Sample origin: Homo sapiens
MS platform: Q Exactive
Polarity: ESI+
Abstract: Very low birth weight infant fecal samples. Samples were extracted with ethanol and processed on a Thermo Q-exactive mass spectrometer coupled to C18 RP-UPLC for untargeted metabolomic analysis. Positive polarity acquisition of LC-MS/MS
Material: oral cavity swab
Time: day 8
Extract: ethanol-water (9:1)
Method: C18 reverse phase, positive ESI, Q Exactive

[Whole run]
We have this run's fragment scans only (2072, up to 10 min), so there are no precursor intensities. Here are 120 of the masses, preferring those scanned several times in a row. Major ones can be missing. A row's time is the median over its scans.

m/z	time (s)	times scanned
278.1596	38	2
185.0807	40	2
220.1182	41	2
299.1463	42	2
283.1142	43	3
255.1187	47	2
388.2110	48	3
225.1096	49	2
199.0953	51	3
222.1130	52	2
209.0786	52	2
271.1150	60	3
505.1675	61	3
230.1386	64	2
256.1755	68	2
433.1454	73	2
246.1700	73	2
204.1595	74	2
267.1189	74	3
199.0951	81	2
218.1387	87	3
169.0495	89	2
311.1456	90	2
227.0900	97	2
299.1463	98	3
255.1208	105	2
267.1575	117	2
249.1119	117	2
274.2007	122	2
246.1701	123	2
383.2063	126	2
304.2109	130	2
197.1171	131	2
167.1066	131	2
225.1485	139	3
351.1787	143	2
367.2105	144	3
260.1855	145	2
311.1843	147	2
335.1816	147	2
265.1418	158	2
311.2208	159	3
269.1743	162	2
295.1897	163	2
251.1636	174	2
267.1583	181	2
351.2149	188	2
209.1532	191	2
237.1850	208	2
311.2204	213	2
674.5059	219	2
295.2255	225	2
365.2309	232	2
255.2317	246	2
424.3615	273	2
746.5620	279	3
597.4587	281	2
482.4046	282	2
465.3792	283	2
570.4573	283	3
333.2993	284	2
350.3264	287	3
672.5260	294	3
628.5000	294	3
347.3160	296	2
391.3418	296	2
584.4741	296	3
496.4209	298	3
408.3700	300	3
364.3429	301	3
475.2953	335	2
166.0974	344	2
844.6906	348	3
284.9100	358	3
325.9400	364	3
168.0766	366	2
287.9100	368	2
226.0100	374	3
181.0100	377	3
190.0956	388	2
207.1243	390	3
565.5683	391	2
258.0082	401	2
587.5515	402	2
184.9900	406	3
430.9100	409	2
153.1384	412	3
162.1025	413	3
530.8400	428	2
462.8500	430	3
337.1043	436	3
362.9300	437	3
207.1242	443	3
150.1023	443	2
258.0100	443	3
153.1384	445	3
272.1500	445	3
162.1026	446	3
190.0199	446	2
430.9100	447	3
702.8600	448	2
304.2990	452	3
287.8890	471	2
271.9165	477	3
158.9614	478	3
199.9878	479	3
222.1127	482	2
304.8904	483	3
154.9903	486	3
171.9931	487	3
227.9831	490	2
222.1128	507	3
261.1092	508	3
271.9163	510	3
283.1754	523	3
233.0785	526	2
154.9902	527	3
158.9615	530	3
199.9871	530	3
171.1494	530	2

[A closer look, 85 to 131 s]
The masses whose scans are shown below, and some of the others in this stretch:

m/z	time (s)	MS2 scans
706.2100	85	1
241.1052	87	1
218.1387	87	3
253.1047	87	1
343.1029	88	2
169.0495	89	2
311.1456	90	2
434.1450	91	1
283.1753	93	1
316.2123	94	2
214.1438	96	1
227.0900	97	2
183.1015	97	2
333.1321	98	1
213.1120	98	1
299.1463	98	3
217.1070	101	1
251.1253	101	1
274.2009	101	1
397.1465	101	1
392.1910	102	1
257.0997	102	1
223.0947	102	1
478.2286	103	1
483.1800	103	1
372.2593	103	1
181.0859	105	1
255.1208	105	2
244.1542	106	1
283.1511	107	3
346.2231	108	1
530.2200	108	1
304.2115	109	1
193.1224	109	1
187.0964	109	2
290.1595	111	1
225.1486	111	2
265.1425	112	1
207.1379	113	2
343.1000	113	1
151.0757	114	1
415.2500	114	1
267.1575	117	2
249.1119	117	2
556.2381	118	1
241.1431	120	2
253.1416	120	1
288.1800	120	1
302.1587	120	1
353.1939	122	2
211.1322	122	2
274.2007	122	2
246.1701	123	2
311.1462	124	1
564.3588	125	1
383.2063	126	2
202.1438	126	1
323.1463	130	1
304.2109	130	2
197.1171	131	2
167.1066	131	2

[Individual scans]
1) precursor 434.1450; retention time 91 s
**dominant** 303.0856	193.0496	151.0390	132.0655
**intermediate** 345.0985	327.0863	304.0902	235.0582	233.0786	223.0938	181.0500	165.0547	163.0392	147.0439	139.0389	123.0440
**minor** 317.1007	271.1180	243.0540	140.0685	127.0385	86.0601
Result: Ion formula probably C21H24NO9+. Estimated probability 0.81.
Fragment ions: m/z 345.0985 C18H17O7+ | m/z 327.0863 C18H15O6+ | m/z 317.1007 C17H17O6+ | m/z 303.0856 C16H15O6+ | m/z 271.1180 C13H19O6+ | m/z 193.0496 C10H9O4+ | m/z 181.0500 C9H9O4+ | m/z 165.0547 C9H9O3+ | m/z 163.0392 C9H7O3+ | m/z 151.0390 C8H7O3+ | m/z 147.0439 C9H7O2+ | m/z 139.0389 C7H7O3+ | m/z 132.0655 C5H10NO3+ | m/z 127.0385 C6H7O3+ | m/z 123.0440 C7H7O2+ | m/z 86.0601 C4H8NO+

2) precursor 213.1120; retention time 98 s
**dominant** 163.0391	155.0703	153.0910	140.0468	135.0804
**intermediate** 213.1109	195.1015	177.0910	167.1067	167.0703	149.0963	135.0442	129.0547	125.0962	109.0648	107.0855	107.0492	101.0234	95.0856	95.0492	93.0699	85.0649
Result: Likely formula C11H16O4 ([M+H]+, ion C11H17O4+). This scan alone may not settle the call. Estimated probability 0.91.
Fragment ions: m/z 213.1109 C11H17O4+ precursor | m/z 195.1015 C11H15O3+ | m/z 177.0910 C11H13O2+ | m/z 167.1067 C10H15O2+ | m/z 167.0703 C9H11O3+ | m/z 155.0703 C8H11O3+ | m/z 153.0910 C9H13O2+ | m/z 149.0963 C10H13O+ | m/z 140.0468 C7H8O3+• | m/z 135.0804 C9H11O+ | m/z 135.0442 C8H7O2+ | m/z 129.0547 C6H9O3+ | m/z 125.0962 C8H13O+ | m/z 109.0648 C7H9O+ | m/z 107.0855 C8H11+ | m/z 107.0492 C7H7O+ | m/z 101.0234 C4H5O3+ | m/z 95.0856 C7H11+ | m/z 95.0492 C6H7O+ | m/z 93.0699 C7H9+ | m/z 85.0649 C5H9O+

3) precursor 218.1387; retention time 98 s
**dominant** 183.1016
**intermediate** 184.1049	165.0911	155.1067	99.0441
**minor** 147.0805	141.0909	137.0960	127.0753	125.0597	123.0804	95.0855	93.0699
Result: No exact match. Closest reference: 2-((1S)-1-Hydroxypentyl)-4-methoxy-2,3-dihydropyran-6-one, CCCCC(O)C1CC(OC)=CC(=O)O1 ([M+NH4]+ 232.1543), shifted by -14.0157 (-CH2). 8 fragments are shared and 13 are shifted. Ion C10H20NO4+, neutral C10H16O4. The scaffold is a hypothesis.
Fragment ions: m/z 183.1016 C10H15O3+ | m/z 165.0911 C10H13O2+ | m/z 155.1067 C9H15O2+ | m/z 147.0805 C10H11O+ | m/z 141.0909 C8H13O2+ | m/z 137.0960 C9H13O+ | m/z 127.0753 C7H11O2+ | m/z 123.0804 C8H11O+ | m/z 99.0441 C5H7O2+ | m/z 95.0855 C7H11+

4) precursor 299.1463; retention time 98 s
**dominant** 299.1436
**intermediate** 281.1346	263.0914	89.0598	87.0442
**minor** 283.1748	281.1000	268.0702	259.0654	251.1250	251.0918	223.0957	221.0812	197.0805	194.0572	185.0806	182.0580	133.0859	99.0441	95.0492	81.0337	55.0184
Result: Precursor loses H2O to 281.1346. Small ions: 89.0598 C4H9O2+, 87.0442 C4H7O2+, 55.0184 C3H3O+. Possible markers: 89.0598 (polyethylene glycol unit).

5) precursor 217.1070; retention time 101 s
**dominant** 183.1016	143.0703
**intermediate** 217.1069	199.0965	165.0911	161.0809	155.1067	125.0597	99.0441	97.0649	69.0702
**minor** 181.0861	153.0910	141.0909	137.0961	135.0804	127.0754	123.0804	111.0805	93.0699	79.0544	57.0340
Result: Likely formula C10H16O5 ([M+H]+, ion C10H17O5+). Estimated probability 0.82.
Fragment ions: m/z 217.1069 C10H17O5+ precursor | m/z 199.0965 C10H15O4+ | m/z 181.0861 C10H13O3+ | m/z 161.0809 C7H13O4+ | m/z 155.1067 C9H15O2+ | m/z 153.0910 C9H13O2+ | m/z 143.0703 C7H11O3+ | m/z 141.0909 C8H13O2+ | m/z 137.0961 C9H13O+ | m/z 135.0804 C9H11O+ | m/z 127.0754 C7H11O2+ | m/z 125.0597 C7H9O2+ | m/z 123.0804 C8H11O+ | m/z 111.0805 C7H11O+ | m/z 99.0441 C5H7O2+ | m/z 97.0649 C6H9O+ | m/z 93.0699 C7H9+ | m/z 79.0544 C6H7+ | m/z 69.0702 C5H9+ | m/z 57.0340 C3H5O+

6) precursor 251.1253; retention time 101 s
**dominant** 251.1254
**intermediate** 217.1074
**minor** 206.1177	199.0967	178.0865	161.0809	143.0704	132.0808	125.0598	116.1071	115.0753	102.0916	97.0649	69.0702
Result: Ion formula probably C12H20NaO4+.

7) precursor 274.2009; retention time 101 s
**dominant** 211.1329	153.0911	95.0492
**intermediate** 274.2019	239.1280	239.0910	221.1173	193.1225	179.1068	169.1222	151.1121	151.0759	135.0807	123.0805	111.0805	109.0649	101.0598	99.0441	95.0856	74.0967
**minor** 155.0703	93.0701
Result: Ion formula probably C14H28NO4+. Estimated probability 0.69.
Fragment ions: m/z 274.2019 C14H28NO4+ precursor | m/z 211.1329 C12H19O3+ | m/z 193.1225 C12H17O2+ | m/z 179.1068 C11H15O2+ | m/z 169.1222 C10H17O2+ | m/z 135.0807 C9H11O+ | m/z 123.0805 C8H11O+ | m/z 111.0805 C7H11O+ | m/z 109.0649 C7H9O+ | m/z 101.0598 C5H9O2+ | m/z 99.0441 C5H7O2+ | m/z 95.0856 C7H11+ | m/z 95.0492 C6H7O+ | m/z 93.0701 C7H9+

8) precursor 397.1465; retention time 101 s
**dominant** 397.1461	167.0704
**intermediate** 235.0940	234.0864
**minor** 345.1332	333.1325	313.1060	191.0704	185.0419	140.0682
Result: Tentatively Dihydrosyringin, COc1cc(CCCO)cc(OC)c1OC1OC(CO)C(O)C(O)C1O or a related isomer (C17H26O9, [M+Na]+). Estimated probability 0.51.
Fragment ions: m/z 397.1461 C17H26NaO9+ precursor | m/z 235.0940 C11H16NaO4+ | m/z 234.0864 C11H15NaO4+• | m/z 185.0419 C6H10NaO5+ | m/z 167.0704 C9H11O3+
Possible structures for C17H26O9 [M+Na]+ (probability): Dihydrosyringin, COc1cc(CCCO)cc(OC)c1OC1OC(CO)C(O)C(O)C1O 0.41 | something else 0.59

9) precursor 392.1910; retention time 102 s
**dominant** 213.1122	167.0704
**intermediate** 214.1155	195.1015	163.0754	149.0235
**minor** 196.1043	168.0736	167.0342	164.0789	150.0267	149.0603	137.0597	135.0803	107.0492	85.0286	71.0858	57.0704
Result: Appears at about the same time as scan 8, and the two masses fit one molecule, C17H26O9, as [M+Na]+ there and [M+NH4]+ here. Tentatively Dihydrosyringin, COc1cc(CCCO)cc(OC)c1OC1OC(CO)C(O)C(O)C1O or a related isomer (C17H26O9, [M+NH4]+). Estimated probability 0.62. Class: Organooxygen compounds.
Fragment ions: m/z 213.1122 C11H17O4+ | m/z 195.1015 C11H15O3+ | m/z 167.0704 C9H11O3+ | m/z 167.0342 C8H7O4+ | m/z 163.0754 C10H11O2+ | m/z 149.0235 C8H5O3+ | m/z 137.0597 C8H9O2+ | m/z 135.0803 C9H11O+ | m/z 107.0492 C7H7O+ | m/z 85.0286 C4H5O2+ | m/z 71.0858 C5H11+ | m/z 57.0704 C4H9+

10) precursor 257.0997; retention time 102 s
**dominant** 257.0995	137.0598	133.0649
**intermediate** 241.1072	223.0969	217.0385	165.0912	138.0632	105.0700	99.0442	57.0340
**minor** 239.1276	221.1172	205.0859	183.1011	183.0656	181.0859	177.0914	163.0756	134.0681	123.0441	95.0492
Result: Small ions: 105.0700 C8H9+, 57.0340 C3H5O+.

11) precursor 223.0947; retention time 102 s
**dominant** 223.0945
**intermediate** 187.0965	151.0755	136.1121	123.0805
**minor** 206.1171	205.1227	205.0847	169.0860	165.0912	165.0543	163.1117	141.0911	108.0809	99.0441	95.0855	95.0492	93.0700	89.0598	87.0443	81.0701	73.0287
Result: Likely formula C10H16O4 ([M+Na]+, ion C10H16NaO4+). This scan alone may not settle the call. Estimated probability 0.81.
Fragment ions: m/z 223.0945 C10H16NaO4+ precursor | m/z 205.0847 C10H14NaO3+ | m/z 187.0965 C9H15O4+ | m/z 169.0860 C9H13O3+ | m/z 165.0912 C10H13O2+ | m/z 151.0755 C9H11O2+ | m/z 141.0911 C8H13O2+ | m/z 123.0805 C8H11O+ | m/z 99.0441 C5H7O2+ | m/z 95.0855 C7H11+ | m/z 95.0492 C6H7O+ | m/z 93.0700 C7H9+ | m/z 89.0598 C4H9O2+ | m/z 87.0443 C4H7O2+ | m/z 81.0701 C6H9+ | m/z 73.0287 C3H5O2+

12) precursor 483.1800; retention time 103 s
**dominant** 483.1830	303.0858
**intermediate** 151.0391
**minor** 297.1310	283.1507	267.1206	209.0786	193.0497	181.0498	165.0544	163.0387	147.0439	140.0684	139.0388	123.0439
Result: [M+Na]+ of C21H32O11; probably CC(CCc1ccc(O)cc1)OC1OC(COC2OCC(O)(CO)C2O)C(O)C(O)C1O or a near isomer. Estimated probability 0.84. Class: Fatty Acyls. Another ion of the same compound would help confirm this.
Fragment ions: m/z 483.1830 C21H32NaO11+ precursor | m/z 303.0858 C14H16NaO6+ | m/z 297.1310 C13H22NaO6+ | m/z 283.1507 C13H24NaO5+ | m/z 267.1206 C12H20NaO5+ | m/z 209.0786 C9H14NaO4+ | m/z 193.0497 C10H9O4+ | m/z 181.0498 C9H9O4+ | m/z 165.0544 C9H9O3+ | m/z 163.0387 C9H7O3+ | m/z 151.0391 C8H7O3+ | m/z 147.0439 C9H7O2+ | m/z 139.0388 C7H7O3+ | m/z 123.0439 C7H7O2+

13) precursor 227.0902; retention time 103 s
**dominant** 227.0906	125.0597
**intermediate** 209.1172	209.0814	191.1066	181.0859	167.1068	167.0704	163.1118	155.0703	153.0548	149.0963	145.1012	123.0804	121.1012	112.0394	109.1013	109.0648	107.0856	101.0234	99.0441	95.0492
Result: Likely formula C11H14O5 ([M+H]+, ion C11H15O5+). Estimated probability 0.84.
Fragment ions: m/z 227.0906 C11H15O5+ precursor | m/z 209.0814 C11H13O4+ | m/z 181.0859 C10H13O3+ | m/z 167.0704 C9H11O3+ | m/z 155.0703 C8H11O3+ | m/z 153.0548 C8H9O3+ | m/z 149.0963 C10H13O+ | m/z 125.0597 C7H9O2+ | m/z 123.0804 C8H11O+ | m/z 121.1012 C9H13+ | m/z 109.1013 C8H13+ | m/z 109.0648 C7H9O+ | m/z 107.0856 C8H11+ | m/z 101.0234 C4H5O3+ | m/z 99.0441 C5H7O2+ | m/z 95.0492 C6H7O+

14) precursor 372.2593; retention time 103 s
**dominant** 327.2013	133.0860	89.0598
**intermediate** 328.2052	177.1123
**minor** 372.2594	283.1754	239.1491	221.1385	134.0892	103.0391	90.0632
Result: Likely formula C16H34O8 ([M+NH4]+, ion C16H38NO8+). Estimated probability 0.87. Class: Organooxygen compounds.
Fragment ions: m/z 372.2594 C16H38NO8+ precursor | m/z 327.2013 C14H31O8+ | m/z 283.1754 C12H27O7+ | m/z 239.1491 C10H23O6+ | m/z 177.1123 C8H17O4+ | m/z 133.0860 C6H13O3+ | m/z 89.0598 C4H9O2+

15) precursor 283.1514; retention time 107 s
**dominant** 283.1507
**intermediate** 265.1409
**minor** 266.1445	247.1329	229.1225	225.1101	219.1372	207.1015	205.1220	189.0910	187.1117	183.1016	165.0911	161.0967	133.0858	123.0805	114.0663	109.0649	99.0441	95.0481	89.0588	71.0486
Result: Precursor loses H2O to 265.1409. Small ions: 89.0588 C4H9O2+. Possible markers: 89.0588 (polyethylene glycol unit). Candidate ion formulas, none certain: C13H24NaO5+, score 0.14.

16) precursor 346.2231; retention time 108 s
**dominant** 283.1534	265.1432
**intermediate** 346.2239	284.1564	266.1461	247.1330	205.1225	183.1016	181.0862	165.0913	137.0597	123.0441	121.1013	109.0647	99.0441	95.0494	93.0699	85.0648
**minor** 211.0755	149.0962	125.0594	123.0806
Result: Ion formula probably C17H32NO6+. Estimated probability 0.59.
Fragment ions: m/z 346.2239 C17H32NO6+ precursor | m/z 283.1534 C15H23O5+ | m/z 265.1432 C15H21O4+ | m/z 247.1330 C15H19O3+ | m/z 183.1016 C10H15O3+ | m/z 181.0862 C10H13O3+ | m/z 165.0913 C10H13O2+ | m/z 149.0962 C10H13O+ | m/z 137.0597 C8H9O2+ | m/z 125.0594 C7H9O2+ | m/z 123.0806 C8H11O+ | m/z 123.0441 C7H7O2+ | m/z 121.1013 C9H13+ | m/z 109.0647 C7H9O+ | m/z 99.0441 C5H7O2+ | m/z 95.0494 C6H7O+ | m/z 93.0699 C7H9+ | m/z 85.0648 C5H9O+

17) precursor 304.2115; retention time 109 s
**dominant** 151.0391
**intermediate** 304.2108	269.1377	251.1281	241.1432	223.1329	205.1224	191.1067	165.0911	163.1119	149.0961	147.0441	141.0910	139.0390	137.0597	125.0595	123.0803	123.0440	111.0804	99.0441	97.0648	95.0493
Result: No confident match or formula.

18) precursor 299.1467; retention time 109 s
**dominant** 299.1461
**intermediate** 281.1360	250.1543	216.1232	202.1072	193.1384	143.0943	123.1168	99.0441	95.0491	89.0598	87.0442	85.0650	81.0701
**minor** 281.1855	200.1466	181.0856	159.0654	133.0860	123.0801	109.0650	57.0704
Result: Precursor loses H2O to 281.1360. Small ions: 123.1168 C9H15+, 89.0598 C4H9O2+, 87.0442 C4H7O2+, 81.0701 C6H9+, 57.0704 C4H9+. Possible markers: 89.0598 (polyethylene glycol unit).

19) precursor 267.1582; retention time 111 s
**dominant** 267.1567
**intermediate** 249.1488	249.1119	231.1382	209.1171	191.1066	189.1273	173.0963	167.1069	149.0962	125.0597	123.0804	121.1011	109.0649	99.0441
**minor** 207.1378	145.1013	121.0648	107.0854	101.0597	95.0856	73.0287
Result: Precursor loses H2O to 249.1488, 2 H2O to 231.1382, C2H4O2 to 207.1378, C6H10O4 to 121.1011. Small ions: 145.1013 C11H13+, 121.1011 C9H13+, 107.0854 C8H11+, 95.0856 C7H11+, 73.0287 C3H5O2+.

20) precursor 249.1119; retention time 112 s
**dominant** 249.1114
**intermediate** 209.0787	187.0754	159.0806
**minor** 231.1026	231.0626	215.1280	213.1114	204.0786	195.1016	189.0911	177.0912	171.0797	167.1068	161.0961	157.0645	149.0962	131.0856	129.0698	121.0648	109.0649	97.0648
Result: Likely formula C14H16O4 ([M+H]+, ion C14H17O4+). Estimated probability 0.71.
Fragment ions: m/z 249.1114 C14H17O4+ precursor | m/z 231.1026 C14H15O3+ | m/z 204.0786 C12H12O3+• | m/z 195.1016 C11H15O3+ | m/z 189.0911 C12H13O2+ | m/z 187.0754 C12H11O2+ | m/z 177.0912 C11H13O2+ | m/z 171.0797 C12H11O+ | m/z 167.1068 C10H15O2+ | m/z 161.0961 C11H13O+ | m/z 159.0806 C11H11O+ | m/z 157.0645 C11H9O+ | m/z 149.0962 C10H13O+ | m/z 131.0856 C10H11+ | m/z 129.0698 C10H9+ | m/z 121.0648 C8H9O+ | m/z 109.0649 C7H9O+ | m/z 97.0648 C6H9O+

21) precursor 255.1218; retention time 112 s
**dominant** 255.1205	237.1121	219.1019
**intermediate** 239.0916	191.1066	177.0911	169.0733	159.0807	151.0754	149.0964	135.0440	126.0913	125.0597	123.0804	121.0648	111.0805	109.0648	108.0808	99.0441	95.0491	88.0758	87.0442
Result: Ion formula probably C13H19O5+. Estimated probability 0.83.
Fragment ions: m/z 255.1205 C13H19O5+ precursor | m/z 239.0916 C12H15O5+ | m/z 237.1121 C13H17O4+ | m/z 219.1019 C13H15O3+ | m/z 191.1066 C12H15O2+ | m/z 177.0911 C11H13O2+ | m/z 159.0807 C11H11O+ | m/z 151.0754 C9H11O2+ | m/z 149.0964 C10H13O+ | m/z 135.0440 C8H7O2+ | m/z 125.0597 C7H9O2+ | m/z 123.0804 C8H11O+ | m/z 121.0648 C8H9O+ | m/z 111.0805 C7H11O+ | m/z 109.0648 C7H9O+ | m/z 99.0441 C5H7O2+ | m/z 95.0491 C6H7O+ | m/z 87.0442 C4H7O2+

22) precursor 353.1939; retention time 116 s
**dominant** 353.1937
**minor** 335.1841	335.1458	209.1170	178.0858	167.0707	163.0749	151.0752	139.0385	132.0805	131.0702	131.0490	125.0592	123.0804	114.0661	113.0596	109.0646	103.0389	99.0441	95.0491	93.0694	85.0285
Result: Ion formula probably C17H30NaO6+. This scan alone may not settle the call. Estimated probability 0.81.
Fragment ions: m/z 353.1937 C17H30NaO6+ precursor | m/z 335.1841 C17H28NaO5+ | m/z 209.1170 C12H17O3+ | m/z 167.0707 C9H11O3+ | m/z 163.0749 C10H11O2+ | m/z 151.0752 C9H11O2+ | m/z 139.0385 C7H7O3+ | m/z 131.0702 C6H11O3+ | m/z 131.0490 C9H7O+ | m/z 125.0592 C7H9O2+ | m/z 123.0804 C8H11O+ | m/z 113.0596 C6H9O2+ | m/z 109.0646 C7H9O+ | m/z 103.0389 C4H7O3+ | m/z 99.0441 C5H7O2+ | m/z 95.0491 C6H7O+ | m/z 93.0694 C7H9+ | m/z 85.0285 C4H5O2+

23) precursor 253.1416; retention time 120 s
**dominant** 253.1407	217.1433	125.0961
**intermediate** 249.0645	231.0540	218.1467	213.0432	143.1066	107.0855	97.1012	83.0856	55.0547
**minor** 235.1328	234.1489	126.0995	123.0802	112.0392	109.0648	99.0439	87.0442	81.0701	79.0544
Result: Small ions: 107.0855 C8H11+, 97.1012 C7H13+, 87.0442 C4H7O2+, 83.0856 C6H11+, 81.0701 C6H9+, 79.0544 C6H7+, 55.0547 C4H7+.

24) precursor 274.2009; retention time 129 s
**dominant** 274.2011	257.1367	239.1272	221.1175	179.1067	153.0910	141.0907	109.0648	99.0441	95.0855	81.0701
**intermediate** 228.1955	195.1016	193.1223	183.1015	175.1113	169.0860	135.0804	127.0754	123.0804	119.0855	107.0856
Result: Ion formula probably C14H28NO4+. This scan alone may not settle the call. Estimated probability 0.86.
Fragment ions: m/z 274.2011 C14H28NO4+ precursor | m/z 228.1955 C13H26NO2+ | m/z 193.1223 C12H17O2+ | m/z 179.1067 C11H15O2+ | m/z 175.1113 C12H15O+ | m/z 141.0907 C8H13O2+ | m/z 135.0804 C9H11O+ | m/z 127.0754 C7H11O2+ | m/z 123.0804 C8H11O+ | m/z 119.0855 C9H11+ | m/z 109.0648 C7H9O+ | m/z 107.0856 C8H11+ | m/z 99.0441 C5H7O2+ | m/z 95.0855 C7H11+ | m/z 81.0701 C6H9+

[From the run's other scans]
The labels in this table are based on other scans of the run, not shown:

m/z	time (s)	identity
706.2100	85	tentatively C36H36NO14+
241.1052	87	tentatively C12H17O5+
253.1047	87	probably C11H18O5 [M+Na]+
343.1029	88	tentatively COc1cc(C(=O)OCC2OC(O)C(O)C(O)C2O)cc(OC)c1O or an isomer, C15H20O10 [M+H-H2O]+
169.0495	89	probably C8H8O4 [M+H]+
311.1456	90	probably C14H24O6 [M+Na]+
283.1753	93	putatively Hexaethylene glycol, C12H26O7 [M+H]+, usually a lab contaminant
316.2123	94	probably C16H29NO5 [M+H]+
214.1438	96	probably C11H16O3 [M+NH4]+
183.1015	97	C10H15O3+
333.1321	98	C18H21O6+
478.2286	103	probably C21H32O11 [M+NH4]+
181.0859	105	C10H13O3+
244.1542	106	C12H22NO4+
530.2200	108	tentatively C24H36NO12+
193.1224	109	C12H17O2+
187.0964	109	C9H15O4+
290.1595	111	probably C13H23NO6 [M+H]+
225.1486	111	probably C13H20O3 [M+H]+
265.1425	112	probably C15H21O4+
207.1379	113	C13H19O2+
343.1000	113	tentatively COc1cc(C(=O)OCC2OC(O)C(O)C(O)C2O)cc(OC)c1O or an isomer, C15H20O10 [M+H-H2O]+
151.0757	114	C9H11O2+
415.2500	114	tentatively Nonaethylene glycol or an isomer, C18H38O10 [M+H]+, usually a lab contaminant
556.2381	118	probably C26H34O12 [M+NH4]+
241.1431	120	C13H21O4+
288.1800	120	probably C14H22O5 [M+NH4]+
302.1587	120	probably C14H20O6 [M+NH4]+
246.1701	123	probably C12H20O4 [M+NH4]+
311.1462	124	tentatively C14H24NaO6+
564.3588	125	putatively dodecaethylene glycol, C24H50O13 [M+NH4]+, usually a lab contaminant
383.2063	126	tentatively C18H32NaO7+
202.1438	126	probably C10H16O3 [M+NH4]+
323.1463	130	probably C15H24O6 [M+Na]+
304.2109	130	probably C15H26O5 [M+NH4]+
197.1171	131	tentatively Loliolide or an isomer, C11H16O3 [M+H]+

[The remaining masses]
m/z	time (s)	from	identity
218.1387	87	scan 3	probably C10H16O4 [M+NH4]+
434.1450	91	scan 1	tentatively C21H24NO9+
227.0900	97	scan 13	probably C11H14O5 [M+H]+
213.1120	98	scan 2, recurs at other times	probably C11H16O4 [M+H]+ (perhaps background, or a peak's tail)
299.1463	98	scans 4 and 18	no label
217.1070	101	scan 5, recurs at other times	probably C10H16O5 [M+H]+ (perhaps background, or a peak's tail)
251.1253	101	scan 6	tentatively C12H20NaO4+
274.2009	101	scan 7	tentatively C14H28NO4+
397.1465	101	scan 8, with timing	probably [M+Na]+ of the molecule that gives 392.1910 (tentatively Dihydrosyringin or an isomer)
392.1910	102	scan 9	tentatively Dihydrosyringin or an isomer, C17H26O9 [M+NH4]+
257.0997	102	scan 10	no label
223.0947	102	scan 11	probably C10H16O4 [M+Na]+
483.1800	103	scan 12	likely CC(CCc1ccc(O)cc1)OC1OC(COC2OCC(O)(CO)C2O)C(O)C(O)C1O or an isomer, C21H32O11 [M+Na]+
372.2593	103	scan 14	probably C16H34O8 [M+NH4]+, in a PEG-type series, so probably a contaminant
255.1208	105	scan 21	tentatively C13H19O5+
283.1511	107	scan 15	no label
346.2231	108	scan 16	tentatively C17H32NO6+
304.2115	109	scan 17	no label
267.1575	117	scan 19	no label
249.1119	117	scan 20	probably C14H16O4 [M+H]+
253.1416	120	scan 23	no label
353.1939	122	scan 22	tentatively C17H30NaO6+
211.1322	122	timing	probably [M+H-H2O]+ of the molecule that gives 246.1701 (C12H20O4)
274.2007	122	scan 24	tentatively C14H28NO4+
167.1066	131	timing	probably [M+H-H2O]+ of the molecule that gives 202.1438 (C10H16O3)

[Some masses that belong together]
- At 102 s, 2 masses probably come from one molecule, tentatively Dihydrosyringin or an isomer (C17H26O9): 392.1910 [M+NH4]+ and 397.1465 [M+Na]+.
- At 123 s, 2 masses probably come from one molecule, C12H20O4: 246.1701 [M+NH4]+ and 211.1322 [M+H-H2O]+.
- At 126 s, 2 masses probably come from one molecule, C10H16O3: 202.1438 [M+NH4]+ and 167.1066 [M+H-H2O]+.